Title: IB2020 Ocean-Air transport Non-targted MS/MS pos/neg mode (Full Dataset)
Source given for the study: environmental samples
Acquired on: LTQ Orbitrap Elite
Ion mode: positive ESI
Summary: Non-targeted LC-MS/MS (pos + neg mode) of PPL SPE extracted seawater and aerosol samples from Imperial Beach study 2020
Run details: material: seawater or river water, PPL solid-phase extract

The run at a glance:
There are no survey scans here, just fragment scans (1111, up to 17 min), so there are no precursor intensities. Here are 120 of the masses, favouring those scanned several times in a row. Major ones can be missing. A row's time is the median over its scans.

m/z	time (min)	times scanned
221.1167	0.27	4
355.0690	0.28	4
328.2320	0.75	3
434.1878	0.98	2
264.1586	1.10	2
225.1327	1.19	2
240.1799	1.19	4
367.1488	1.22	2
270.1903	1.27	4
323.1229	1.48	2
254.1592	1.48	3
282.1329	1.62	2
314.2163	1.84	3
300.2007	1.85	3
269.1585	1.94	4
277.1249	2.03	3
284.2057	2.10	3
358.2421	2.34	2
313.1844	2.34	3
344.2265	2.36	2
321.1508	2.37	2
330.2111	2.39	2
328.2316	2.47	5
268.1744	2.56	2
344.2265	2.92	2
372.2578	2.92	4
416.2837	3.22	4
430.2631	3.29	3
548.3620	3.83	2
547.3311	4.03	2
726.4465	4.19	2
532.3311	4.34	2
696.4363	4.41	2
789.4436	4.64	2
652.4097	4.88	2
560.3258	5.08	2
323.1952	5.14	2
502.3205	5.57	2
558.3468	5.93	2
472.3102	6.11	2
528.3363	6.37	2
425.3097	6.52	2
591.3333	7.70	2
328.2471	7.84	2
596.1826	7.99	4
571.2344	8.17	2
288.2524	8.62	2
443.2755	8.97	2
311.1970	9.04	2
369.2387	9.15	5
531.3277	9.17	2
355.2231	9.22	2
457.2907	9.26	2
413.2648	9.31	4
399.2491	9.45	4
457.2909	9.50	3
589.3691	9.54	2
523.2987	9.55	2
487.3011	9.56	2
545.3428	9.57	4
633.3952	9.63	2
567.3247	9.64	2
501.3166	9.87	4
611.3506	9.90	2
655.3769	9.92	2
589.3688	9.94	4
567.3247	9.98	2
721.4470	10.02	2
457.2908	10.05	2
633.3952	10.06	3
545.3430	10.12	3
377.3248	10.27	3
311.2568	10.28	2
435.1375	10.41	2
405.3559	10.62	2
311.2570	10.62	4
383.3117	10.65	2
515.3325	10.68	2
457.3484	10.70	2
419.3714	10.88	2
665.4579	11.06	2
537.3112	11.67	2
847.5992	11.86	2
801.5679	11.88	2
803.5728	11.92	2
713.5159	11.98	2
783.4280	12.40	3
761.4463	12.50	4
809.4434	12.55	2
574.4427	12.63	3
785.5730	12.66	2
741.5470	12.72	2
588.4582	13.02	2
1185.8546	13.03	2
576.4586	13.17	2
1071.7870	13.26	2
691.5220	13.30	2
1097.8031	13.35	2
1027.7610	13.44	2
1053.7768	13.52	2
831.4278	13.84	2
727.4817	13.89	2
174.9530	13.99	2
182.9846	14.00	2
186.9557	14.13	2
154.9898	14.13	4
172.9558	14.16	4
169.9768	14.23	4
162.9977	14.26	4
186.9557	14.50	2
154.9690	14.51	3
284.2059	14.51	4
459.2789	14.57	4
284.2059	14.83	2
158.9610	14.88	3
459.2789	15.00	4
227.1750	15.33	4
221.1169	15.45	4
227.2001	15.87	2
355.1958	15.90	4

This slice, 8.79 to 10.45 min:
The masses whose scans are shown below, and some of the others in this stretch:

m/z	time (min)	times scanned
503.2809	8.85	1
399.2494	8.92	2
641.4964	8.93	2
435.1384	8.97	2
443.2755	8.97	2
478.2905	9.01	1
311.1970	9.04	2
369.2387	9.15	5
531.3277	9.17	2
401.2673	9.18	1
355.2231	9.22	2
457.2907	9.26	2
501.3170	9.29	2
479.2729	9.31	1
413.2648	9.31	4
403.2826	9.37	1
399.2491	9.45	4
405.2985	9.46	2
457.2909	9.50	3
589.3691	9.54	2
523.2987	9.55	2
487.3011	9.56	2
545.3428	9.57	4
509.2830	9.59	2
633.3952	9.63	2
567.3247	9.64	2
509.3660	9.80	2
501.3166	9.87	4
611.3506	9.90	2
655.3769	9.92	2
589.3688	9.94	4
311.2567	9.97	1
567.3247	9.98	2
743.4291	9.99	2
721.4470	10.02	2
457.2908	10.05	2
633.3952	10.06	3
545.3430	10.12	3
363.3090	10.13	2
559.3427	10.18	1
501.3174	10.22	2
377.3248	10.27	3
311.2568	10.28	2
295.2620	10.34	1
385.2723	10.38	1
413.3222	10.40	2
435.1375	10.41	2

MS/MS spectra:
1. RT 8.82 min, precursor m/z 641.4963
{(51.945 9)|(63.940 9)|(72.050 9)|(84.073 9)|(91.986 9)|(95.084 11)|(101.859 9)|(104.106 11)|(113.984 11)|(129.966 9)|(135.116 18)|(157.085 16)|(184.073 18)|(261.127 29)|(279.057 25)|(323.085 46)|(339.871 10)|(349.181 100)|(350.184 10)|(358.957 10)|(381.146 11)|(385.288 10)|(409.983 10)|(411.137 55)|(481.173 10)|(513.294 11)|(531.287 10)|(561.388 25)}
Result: Ion formula probably C37H69O8+. A better scan would help confirm this.

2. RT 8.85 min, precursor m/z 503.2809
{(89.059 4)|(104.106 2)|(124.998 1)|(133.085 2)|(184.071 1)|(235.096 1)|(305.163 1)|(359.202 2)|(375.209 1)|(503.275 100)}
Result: Fragments with one fitting formula: 133.085 C6H13O3+, 104.106 C5H14NO+, 89.059 C4H9O2+. Commonly read as 133.085 (polyethylene glycol unit), 104.106 (choline), 89.059 (polyethylene glycol unit), though other structures fit.

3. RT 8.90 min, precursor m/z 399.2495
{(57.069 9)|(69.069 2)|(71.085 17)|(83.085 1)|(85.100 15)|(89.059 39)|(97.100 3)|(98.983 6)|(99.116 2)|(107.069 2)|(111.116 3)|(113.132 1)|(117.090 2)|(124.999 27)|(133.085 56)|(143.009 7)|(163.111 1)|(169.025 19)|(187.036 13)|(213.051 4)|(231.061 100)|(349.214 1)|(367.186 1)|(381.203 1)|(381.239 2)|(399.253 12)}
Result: Tentatively 2-[2-(2-dodecoxyethoxy)ethoxy]ethyl dihydrogen phosphate, CCCCCCCCCCCCOCCOCCOCCOP(=O)(O)O or a related isomer (C18H39O7P, [M+H]+). Estimated probability 0.51. Likely class: Organic phosphoric acids and derivatives.
Chance of each structure for C18H39O7P [M+H]+: 2-[2-(2-dodecoxyethoxy)ethoxy]ethyl dihydrogen phosphate, CCCCCCCCCCCCOCCOCCOCCOP(=O)(O)O, p=0.39; other, p=0.61
Peak assignments: 231.061 C6H16O7P+; 213.051 C6H14O6P+; 187.036 C4H12O6P+; 169.025 C4H10O5P+; 143.009 C2H8O5P+; 133.085 C6H13O3+; 124.999 C2H6O4P+; 98.983 H4O4P+; 89.059 C4H9O2+; 85.100 C6H13+; 71.085 C5H11+; 57.069 C4H9+

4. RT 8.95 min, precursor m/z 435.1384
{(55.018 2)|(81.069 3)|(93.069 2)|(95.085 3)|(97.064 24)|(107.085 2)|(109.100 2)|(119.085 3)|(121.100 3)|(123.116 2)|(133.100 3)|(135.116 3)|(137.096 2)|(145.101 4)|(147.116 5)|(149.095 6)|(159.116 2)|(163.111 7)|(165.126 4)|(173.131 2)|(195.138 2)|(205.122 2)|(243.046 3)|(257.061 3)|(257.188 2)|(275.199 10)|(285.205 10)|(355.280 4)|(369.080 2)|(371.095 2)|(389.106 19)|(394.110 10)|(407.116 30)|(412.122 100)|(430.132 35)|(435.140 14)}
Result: Fragments with one fitting formula: 163.111 C11H15O+, 149.095 C10H13O+, 147.116 C11H15+, 97.064 C6H9O+.

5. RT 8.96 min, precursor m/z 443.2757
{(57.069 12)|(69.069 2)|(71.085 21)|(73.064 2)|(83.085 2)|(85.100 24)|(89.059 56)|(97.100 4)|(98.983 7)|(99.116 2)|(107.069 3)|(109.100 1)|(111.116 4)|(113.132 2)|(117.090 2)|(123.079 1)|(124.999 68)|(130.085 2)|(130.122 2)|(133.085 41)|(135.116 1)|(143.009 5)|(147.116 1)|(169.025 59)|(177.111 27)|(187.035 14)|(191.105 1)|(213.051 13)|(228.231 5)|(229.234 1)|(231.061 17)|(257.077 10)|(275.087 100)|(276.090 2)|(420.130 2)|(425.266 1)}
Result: Tentatively CCCCCCCCCCCCOCCOCCOCCOCCOP(=O)(O)O or a related isomer (C20H43O8P, [M+H]+). Estimated probability 0.65. Likely class: Organic phosphoric acids and derivatives.
Peak assignments: 275.087 C8H20O8P+; 257.077 C8H18O7P+; 231.061 C6H16O7P+; 213.051 C6H14O6P+; 187.035 C4H12O6P+; 177.111 C8H17O4+; 169.025 C4H10O5P+; 143.009 C2H8O5P+; 133.085 C6H13O3+; 124.999 C2H6O4P+; 98.983 H4O4P+; 89.059 C4H9O2+; 85.100 C6H13+; 71.085 C5H11+; 57.069 C4H9+

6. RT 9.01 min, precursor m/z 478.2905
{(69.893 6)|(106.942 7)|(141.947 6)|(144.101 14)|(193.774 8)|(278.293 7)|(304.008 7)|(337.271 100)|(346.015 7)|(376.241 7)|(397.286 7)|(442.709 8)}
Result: Level 3: LPE 18:2 | C23H44NO7P | [M+H]+.
Peak assignments: 337.271 C21H37O3+; 144.101 C7H14NO2+

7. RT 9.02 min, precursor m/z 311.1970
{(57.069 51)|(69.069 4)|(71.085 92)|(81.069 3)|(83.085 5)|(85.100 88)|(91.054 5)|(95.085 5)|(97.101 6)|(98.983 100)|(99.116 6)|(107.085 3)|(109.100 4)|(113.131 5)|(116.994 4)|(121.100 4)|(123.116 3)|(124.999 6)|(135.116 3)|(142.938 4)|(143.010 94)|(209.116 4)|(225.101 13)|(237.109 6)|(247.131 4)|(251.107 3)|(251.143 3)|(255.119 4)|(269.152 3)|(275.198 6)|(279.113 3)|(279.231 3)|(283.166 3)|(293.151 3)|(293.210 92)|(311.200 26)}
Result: C14H32O5P+; most likely C14H31O5P as [M+H]+. No structure assigned. Estimated probability 0.90. Likely class: Organic phosphoric acids and derivatives.
Peak assignments: 143.010 C2H8O5P+; 124.999 C2H6O4P+; 113.131 C8H17+; 99.116 C7H15+; 98.983 H4O4P+; 97.101 C7H13+; 95.085 C7H11+; 91.054 C7H7+; 85.100 C6H13+; 83.085 C6H11+; 71.085 C5H11+; 57.069 C4H9+

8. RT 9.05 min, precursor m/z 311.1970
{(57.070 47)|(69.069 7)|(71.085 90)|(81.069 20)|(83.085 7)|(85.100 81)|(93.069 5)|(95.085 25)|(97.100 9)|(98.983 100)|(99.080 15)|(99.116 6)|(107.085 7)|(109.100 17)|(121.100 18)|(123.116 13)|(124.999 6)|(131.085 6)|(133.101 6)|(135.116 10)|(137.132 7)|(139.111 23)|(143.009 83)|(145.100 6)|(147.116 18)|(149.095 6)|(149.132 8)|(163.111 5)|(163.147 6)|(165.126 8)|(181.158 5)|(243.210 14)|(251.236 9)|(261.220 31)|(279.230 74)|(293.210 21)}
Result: C14H32O5P+; most likely C14H31O5P as [M+H]+. No structure assigned. A better scan would help confirm this. Estimated probability 0.85.
Peak assignments: 181.158 C12H21O+; 165.126 C11H17O+; 163.147 C12H19+; 163.111 C11H15O+; 149.132 C11H17+; 149.095 C10H13O+; 147.116 C11H15+; 145.100 C11H13+; 143.009 C2H8O5P+; 139.111 C9H15O+; 137.132 C10H17+; 135.116 C10H15+; 133.101 C10H13+; 131.085 C10H11+; 124.999 C2H6O4P+; 123.116 C9H15+; 121.100 C9H13+; 109.100 C8H13+; 107.085 C8H11+; 99.116 C7H15+; 99.080 C6H11O+; 98.983 H4O4P+; 97.100 C7H13+; 95.085 C7H11+; 93.069 C7H9+; 85.100 C6H13+; 83.085 C6H11+; 81.069 C6H9+; 71.085 C5H11+; 69.069 C5H9+; 57.070 C4H9+

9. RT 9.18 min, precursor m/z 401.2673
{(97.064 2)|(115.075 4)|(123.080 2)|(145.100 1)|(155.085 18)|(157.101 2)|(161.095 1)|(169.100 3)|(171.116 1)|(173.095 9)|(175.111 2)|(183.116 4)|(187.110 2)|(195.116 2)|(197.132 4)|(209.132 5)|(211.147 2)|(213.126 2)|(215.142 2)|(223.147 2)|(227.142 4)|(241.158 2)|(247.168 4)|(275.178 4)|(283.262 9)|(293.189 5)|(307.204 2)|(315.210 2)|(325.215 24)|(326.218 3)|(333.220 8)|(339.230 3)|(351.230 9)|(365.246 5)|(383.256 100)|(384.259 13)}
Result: The ion is C25H37O4+. Estimated probability 0.99.
Peak assignments: 383.256 C25H35O3+; 365.246 C25H33O2+; 351.230 C24H31O2+; 333.220 C24H29O+; 325.215 C22H29O2+; 227.142 C16H19O+; 209.132 C16H17+; 197.132 C15H17+; 173.095 C12H13O+; 155.085 C12H11+

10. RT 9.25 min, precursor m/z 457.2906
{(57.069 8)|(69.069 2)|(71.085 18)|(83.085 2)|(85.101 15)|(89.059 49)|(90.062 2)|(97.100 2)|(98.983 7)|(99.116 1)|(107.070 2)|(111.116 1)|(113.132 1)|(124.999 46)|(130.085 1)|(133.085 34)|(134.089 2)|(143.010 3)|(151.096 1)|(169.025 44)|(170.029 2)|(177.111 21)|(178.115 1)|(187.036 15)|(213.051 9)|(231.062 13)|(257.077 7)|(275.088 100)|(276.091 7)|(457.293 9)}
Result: Tentatively CCCCCCCCCCCCCOCCOCCOCCOCCOP(=O)(O)O or a related isomer (C21H45O8P, [M+H]+). Estimated probability 0.51. Likely class: Organic phosphoric acids and derivatives.
Chance of each structure for C21H45O8P [M+H]+: CCCCCCCCCCCCCOCCOCCOCCOCCOP(=O)(O)O, p=0.32; CC(C)CCCCCCCCCCOCCOCCOCCOCCOP(=O)(O)O (in silico), p=0.03; other, p=0.65
Peak assignments: 457.293 C21H46O8P+ precursor; 275.088 C8H20O8P+; 257.077 C8H18O7P+; 231.062 C6H16O7P+; 213.051 C6H14O6P+; 187.036 C4H12O6P+; 177.111 C8H17O4+; 169.025 C4H10O5P+; 133.085 C6H13O3+; 124.999 C2H6O4P+; 98.983 H4O4P+; 89.059 C4H9O2+; 85.101 C6H13+; 71.085 C5H11+; 57.069 C4H9+

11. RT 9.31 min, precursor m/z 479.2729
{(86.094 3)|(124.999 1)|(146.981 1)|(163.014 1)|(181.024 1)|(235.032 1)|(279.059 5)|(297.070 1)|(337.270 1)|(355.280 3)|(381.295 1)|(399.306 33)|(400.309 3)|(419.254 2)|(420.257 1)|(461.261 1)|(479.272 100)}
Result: Comes out with scan 10, and together they fit one molecule, C21H45O8P, as [M+H]+ there and [M+Na]+ here. That would make the ion C21H45NaO8P+.
Chance of each structure for C21H45O8P [M+Na]+: CCCCCCCCCCCCCOCCOCCOCCOCCOP(=O)(O)O, p=0.45; CC(C)CCCCCCCCCCOCCOCCOCCOCCOP(=O)(O)O (in silico), p=0.06; other, p=0.49
Peak assignments: 479.272 C21H45NaO8P+ precursor; 419.254 C21H40O6P+; 399.306 C21H44NaO5+; 355.280 C19H40NaO4+; 279.059 C8H17NaO7P+

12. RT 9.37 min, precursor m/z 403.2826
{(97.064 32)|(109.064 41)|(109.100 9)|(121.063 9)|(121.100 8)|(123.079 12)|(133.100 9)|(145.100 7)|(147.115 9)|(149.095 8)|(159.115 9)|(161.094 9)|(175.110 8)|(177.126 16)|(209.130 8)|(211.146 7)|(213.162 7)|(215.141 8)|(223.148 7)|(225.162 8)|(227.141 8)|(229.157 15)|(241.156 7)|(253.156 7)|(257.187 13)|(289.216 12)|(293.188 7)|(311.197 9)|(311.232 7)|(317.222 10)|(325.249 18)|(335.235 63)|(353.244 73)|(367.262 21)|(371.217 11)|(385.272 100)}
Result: C25H39O4+; most likely C25H38O4 as [M+H]+. No structure assigned. Estimated probability 0.96. Likely class: Steroids and steroid derivatives.
Chance of each structure for C25H38O4 [M+H]+: COC(=O)CCC(C)C1CCC2C3CCC4=CC(=O)CCC4(C)C3CC(O)C12C (in silico), p=0.13; CC(CCC(=O)O)C1CCC2C3(C)CCC4=CC(=O)CCC4(C)C3CC(O)C12C, p=0.04; other, p=0.83
Peak assignments: 385.272 C25H37O3+; 353.244 C24H33O2+; 335.235 C24H31O+; 257.187 C18H25O+; 229.157 C16H21O+; 227.141 C16H19O+; 225.162 C17H21+; 215.141 C15H19O+; 213.162 C16H21+; 211.146 C16H19+; 209.130 C16H17+; 177.126 C12H17O+; 175.110 C12H15O+; 159.115 C12H15+; 149.095 C10H13O+; 147.115 C11H15+; 145.100 C11H13+; 133.100 C10H13+; 123.079 C8H11O+; 121.100 C9H13+; 121.063 C8H9O+; 109.100 C8H13+; 109.064 C7H9O+; 97.064 C6H9O+

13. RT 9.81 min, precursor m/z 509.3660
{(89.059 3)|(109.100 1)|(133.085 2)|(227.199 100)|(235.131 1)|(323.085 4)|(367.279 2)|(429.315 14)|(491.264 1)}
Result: C26H53O9+; most likely C26H52O9 as [M+H]+. No structure assigned. Estimated probability 0.99.
Chance of each structure for C26H52O9 [M+H]+: CCCCCCCCCCCC(=O)OCCOCCOCCOCCOCCOCCOCCO, p=0.46; other, p=0.54
Peak assignments: 227.199 C14H27O2+

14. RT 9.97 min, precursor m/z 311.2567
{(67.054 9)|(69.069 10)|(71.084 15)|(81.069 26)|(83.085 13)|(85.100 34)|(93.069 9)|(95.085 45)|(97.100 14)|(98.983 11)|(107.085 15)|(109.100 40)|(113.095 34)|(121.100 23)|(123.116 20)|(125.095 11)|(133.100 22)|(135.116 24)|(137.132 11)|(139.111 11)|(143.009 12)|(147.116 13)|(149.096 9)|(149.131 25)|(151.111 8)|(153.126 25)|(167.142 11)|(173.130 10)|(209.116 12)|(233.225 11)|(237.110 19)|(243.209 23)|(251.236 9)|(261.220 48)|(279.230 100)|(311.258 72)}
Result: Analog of FA 18:2;O; mass difference +14.0157, +CH2. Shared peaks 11, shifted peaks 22. That gives C19H34O3 ([M+H]+). Reads as one more CH2 (methylated form or homolog). The formula is firmer than the structure.
Peak assignments: 311.258 C19H35O3+ precursor; 279.230 C18H31O2+; 261.220 C18H29O+; 243.209 C18H27+; 233.225 C17H29+; 167.142 C11H19O+; 153.126 C10H17O+; 149.131 C11H17+; 147.116 C11H15+; 139.111 C9H15O+; 137.132 C10H17+; 135.116 C10H15+; 133.100 C10H13+; 125.095 C8H13O+; 123.116 C9H15+; 121.100 C9H13+; 113.095 C7H13O+; 109.100 C8H13+; 107.085 C8H11+; 97.100 C7H13+; 95.085 C7H11+; 93.069 C7H9+; 85.100 C6H13+; 83.085 C6H11+; 81.069 C6H9+; 69.069 C5H9+; 67.054 C5H7+

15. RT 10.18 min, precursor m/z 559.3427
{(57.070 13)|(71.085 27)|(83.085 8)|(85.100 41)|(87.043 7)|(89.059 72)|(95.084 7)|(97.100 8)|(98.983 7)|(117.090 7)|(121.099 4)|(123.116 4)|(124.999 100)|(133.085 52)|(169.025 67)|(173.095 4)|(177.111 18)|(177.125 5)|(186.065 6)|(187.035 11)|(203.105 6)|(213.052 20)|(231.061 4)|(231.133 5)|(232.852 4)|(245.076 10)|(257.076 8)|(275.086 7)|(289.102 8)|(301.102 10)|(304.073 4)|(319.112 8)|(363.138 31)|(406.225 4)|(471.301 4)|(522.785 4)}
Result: Fragments with one fitting formula: 133.085 C6H13O3+, 117.090 C6H13O2+, 89.059 C4H9O2+, 87.043 C4H7O2+, 85.100 C6H13+, 83.085 C6H11+, 71.085 C5H11+, 57.070 C4H9+. Commonly read as 133.085 (polyethylene glycol unit), 89.059 (polyethylene glycol unit), though other structures fit.

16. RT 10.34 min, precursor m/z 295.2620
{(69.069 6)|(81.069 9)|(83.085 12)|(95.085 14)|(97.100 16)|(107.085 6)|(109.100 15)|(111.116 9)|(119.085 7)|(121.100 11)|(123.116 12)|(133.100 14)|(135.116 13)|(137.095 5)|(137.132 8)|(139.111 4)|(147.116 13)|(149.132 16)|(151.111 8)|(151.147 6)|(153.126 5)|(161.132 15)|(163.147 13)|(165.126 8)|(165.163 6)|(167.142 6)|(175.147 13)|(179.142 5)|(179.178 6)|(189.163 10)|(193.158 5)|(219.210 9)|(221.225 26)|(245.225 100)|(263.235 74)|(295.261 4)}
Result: The ion is C19H35O2+. Estimated probability 1.00. Likely class: Fatty Acyls.
Peak assignments: 295.261 C19H35O2+ precursor; 263.235 C18H31O+; 245.225 C18H29+; 221.225 C16H29+; 219.210 C16H27+; 193.158 C13H21O+; 179.178 C13H23+; 179.142 C12H19O+; 167.142 C11H19O+; 165.163 C12H21+; 165.126 C11H17O+; 163.147 C12H19+; 161.132 C12H17+; 153.126 C10H17O+; 151.147 C11H19+; 151.111 C10H15O+; 149.132 C11H17+; 147.116 C11H15+; 139.111 C9H15O+; 137.132 C10H17+; 137.095 C9H13O+; 135.116 C10H15+; 133.100 C10H13+; 123.116 C9H15+; 121.100 C9H13+; 119.085 C9H11+; 111.116 C8H15+; 109.100 C8H13+; 107.085 C8H11+; 97.100 C7H13+; 95.085 C7H11+; 83.085 C6H11+; 81.069 C6H9+; 69.069 C5H9+

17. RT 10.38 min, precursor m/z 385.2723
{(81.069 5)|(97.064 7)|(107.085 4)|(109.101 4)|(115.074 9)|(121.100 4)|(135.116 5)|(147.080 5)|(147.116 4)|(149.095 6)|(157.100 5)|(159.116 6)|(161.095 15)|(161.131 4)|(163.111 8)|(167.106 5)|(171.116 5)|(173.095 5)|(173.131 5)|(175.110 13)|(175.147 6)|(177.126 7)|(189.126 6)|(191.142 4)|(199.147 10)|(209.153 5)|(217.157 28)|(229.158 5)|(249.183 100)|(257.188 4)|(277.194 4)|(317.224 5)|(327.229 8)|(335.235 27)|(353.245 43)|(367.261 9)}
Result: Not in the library, but it fragments like a known compound (CC(CCC(=O)O)C1CCC2C3=CC=C4CC(=O)CCC4(C)C3CCC21C) offset by +14.0157 = +CH2. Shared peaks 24, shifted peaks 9. So [M+H]+ of C25H36O3. Probably one more CH2 (methylated form or homolog); the site is not known. The formula is firmer than the structure.
Peak assignments: 367.261 C25H35O2+; 353.245 C24H33O2+; 335.235 C24H31O+; 327.229 C22H31O2+; 249.183 C16H25O2+; 229.158 C16H21O+; 217.157 C15H21O+; 209.153 C13H21O2+; 199.147 C15H19+; 191.142 C13H19O+; 189.126 C13H17O+; 177.126 C12H17O+; 175.147 C13H19+; 175.110 C12H15O+; 173.131 C13H17+; 173.095 C12H13O+; 171.116 C13H15+; 167.106 C10H15O2+; 163.111 C11H15O+; 161.131 C12H17+; 161.095 C11H13O+; 159.116 C12H15+; 157.100 C12H13+; 149.095 C10H13O+; 147.116 C11H15+; 147.080 C10H11O+; 135.116 C10H15+; 121.100 C9H13+; 109.101 C8H13+; 107.085 C8H11+; 97.064 C6H9O+

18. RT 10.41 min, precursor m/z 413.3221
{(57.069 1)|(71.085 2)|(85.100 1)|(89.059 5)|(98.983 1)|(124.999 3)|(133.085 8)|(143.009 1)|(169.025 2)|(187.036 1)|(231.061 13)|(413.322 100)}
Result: The ion is C22H46NaO5+. Another ion of the same compound would help confirm this.

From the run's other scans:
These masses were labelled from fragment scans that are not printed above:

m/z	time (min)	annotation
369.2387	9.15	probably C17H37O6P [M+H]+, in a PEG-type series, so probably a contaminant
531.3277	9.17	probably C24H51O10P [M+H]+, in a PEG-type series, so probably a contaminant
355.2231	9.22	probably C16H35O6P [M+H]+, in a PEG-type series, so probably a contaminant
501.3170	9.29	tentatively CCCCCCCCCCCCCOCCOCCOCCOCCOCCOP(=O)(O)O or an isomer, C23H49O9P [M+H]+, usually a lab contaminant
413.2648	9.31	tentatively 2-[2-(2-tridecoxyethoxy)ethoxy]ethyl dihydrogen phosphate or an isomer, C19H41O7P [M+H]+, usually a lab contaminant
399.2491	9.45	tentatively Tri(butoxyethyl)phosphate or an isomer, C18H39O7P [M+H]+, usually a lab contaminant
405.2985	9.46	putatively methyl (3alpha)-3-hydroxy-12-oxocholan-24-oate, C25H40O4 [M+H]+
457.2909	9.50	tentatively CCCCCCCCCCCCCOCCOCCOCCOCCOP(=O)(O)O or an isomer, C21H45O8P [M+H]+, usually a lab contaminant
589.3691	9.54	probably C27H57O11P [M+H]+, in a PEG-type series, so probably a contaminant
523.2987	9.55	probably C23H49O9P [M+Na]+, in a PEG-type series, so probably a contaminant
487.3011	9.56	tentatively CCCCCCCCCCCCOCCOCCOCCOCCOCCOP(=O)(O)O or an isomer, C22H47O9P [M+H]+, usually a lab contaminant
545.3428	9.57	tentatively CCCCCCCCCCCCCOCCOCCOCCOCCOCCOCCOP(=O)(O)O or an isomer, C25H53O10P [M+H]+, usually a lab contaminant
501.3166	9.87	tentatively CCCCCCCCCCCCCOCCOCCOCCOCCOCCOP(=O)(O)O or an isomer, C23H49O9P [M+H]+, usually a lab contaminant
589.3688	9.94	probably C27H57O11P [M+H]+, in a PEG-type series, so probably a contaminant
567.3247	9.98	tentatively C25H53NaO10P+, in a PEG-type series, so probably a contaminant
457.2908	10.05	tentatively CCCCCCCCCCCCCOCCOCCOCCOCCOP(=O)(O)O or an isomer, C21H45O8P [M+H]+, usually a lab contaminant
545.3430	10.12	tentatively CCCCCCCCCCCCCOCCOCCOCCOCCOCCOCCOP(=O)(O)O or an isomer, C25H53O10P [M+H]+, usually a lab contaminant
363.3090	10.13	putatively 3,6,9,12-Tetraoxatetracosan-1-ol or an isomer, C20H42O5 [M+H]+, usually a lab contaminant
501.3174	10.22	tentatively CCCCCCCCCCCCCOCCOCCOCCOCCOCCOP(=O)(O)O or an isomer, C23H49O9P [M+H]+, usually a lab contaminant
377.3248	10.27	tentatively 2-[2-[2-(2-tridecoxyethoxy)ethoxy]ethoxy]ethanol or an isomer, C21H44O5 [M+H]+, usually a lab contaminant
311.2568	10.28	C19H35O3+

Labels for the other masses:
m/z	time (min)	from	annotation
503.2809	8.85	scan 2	unknown
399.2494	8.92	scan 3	tentatively 2-[2-(2-dodecoxyethoxy)ethoxy]ethyl dihydrogen phosphate or an isomer, C18H39O7P [M+H]+, usually a lab contaminant
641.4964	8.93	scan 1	tentatively C37H69O8+
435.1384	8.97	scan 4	unknown
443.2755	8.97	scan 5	tentatively CCCCCCCCCCCCOCCOCCOCCOCCOP(=O)(O)O or an isomer, C20H43O8P [M+H]+, usually a lab contaminant
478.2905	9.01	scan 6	LPE 18:2, C23H44NO7P [M+H]+
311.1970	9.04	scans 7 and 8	probably C14H31O5P [M+H]+, in a PEG-type series, so probably a contaminant
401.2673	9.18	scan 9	C25H37O4+
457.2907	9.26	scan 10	tentatively CCCCCCCCCCCCCOCCOCCOCCOCCOP(=O)(O)O or an isomer, C21H45O8P [M+H]+, usually a lab contaminant
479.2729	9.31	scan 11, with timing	probably [M+Na]+ of the molecule that gives 457.2907 (tentatively CCCCCCCCCCCCCOCCOCCOCCOCCOP(=O)(O)O or an isomer), usually a lab contaminant
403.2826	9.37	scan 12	probably C25H38O4 [M+H]+
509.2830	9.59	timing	probably [M+Na]+ of the molecule that gives 487.3011 (tentatively CCCCCCCCCCCCOCCOCCOCCOCCOCCOP(=O)(O)O or an isomer), usually a lab contaminant
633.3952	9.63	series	likely a PEG-type polymer or detergent, one of a series with steps of C2H4O
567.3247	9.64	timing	probably [M+Na]+ of the molecule that gives 545.3428 (tentatively CCCCCCCCCCCCCOCCOCCOCCOCCOCCOCCOP(=O)(O)O or an isomer), usually a lab contaminant
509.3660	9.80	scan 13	probably C26H52O9 [M+H]+
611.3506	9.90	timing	probably [M+Na]+ of the molecule that gives 589.3688 (C27H57O11P), in a PEG-type series, so probably a contaminant
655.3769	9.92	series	likely a PEG-type polymer or detergent, one of a series with steps of C2H4O
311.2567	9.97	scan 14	probably C19H34O3 [M+H]+
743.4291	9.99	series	likely a PEG-type polymer or detergent, one of a series with steps of C2H4O
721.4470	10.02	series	likely a PEG-type polymer or detergent, one of a series with steps of C2H4O
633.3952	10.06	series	likely a PEG-type polymer or detergent, one of a series with steps of C2H4O
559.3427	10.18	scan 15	unknown
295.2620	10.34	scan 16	C19H35O2+
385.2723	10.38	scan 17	probably C25H36O3 [M+H]+
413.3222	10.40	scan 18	probably C22H46NaO5+
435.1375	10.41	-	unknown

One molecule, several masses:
- At 9.26 min, 2 masses probably come from one molecule, tentatively CCCCCCCCCCCCCOCCOCCOCCOCCOP(=O)(O)O or an isomer (C21H45O8P), usually a lab contaminant: 457.2907 [M+H]+ and 479.2729 [M+Na]+.
- At 9.56 min, 2 masses probably come from one molecule, tentatively CCCCCCCCCCCCOCCOCCOCCOCCOCCOP(=O)(O)O or an isomer (C22H47O9P), usually a lab contaminant: 487.3011 [M+H]+ and 509.2830 [M+Na]+.
- At 9.57 min, 2 masses probably come from one molecule, tentatively CCCCCCCCCCCCCOCCOCCOCCOCCOCCOCCOP(=O)(O)O or an isomer (C25H53O10P), usually a lab contaminant: 545.3428 [M+H]+ and 567.3247 [M+Na]+.
- At 9.94 min, 2 masses probably come from one molecule, C27H57O11P, in a PEG-type series, so probably a contaminant: 589.3688 [M+H]+ and 611.3506 [M+Na]+.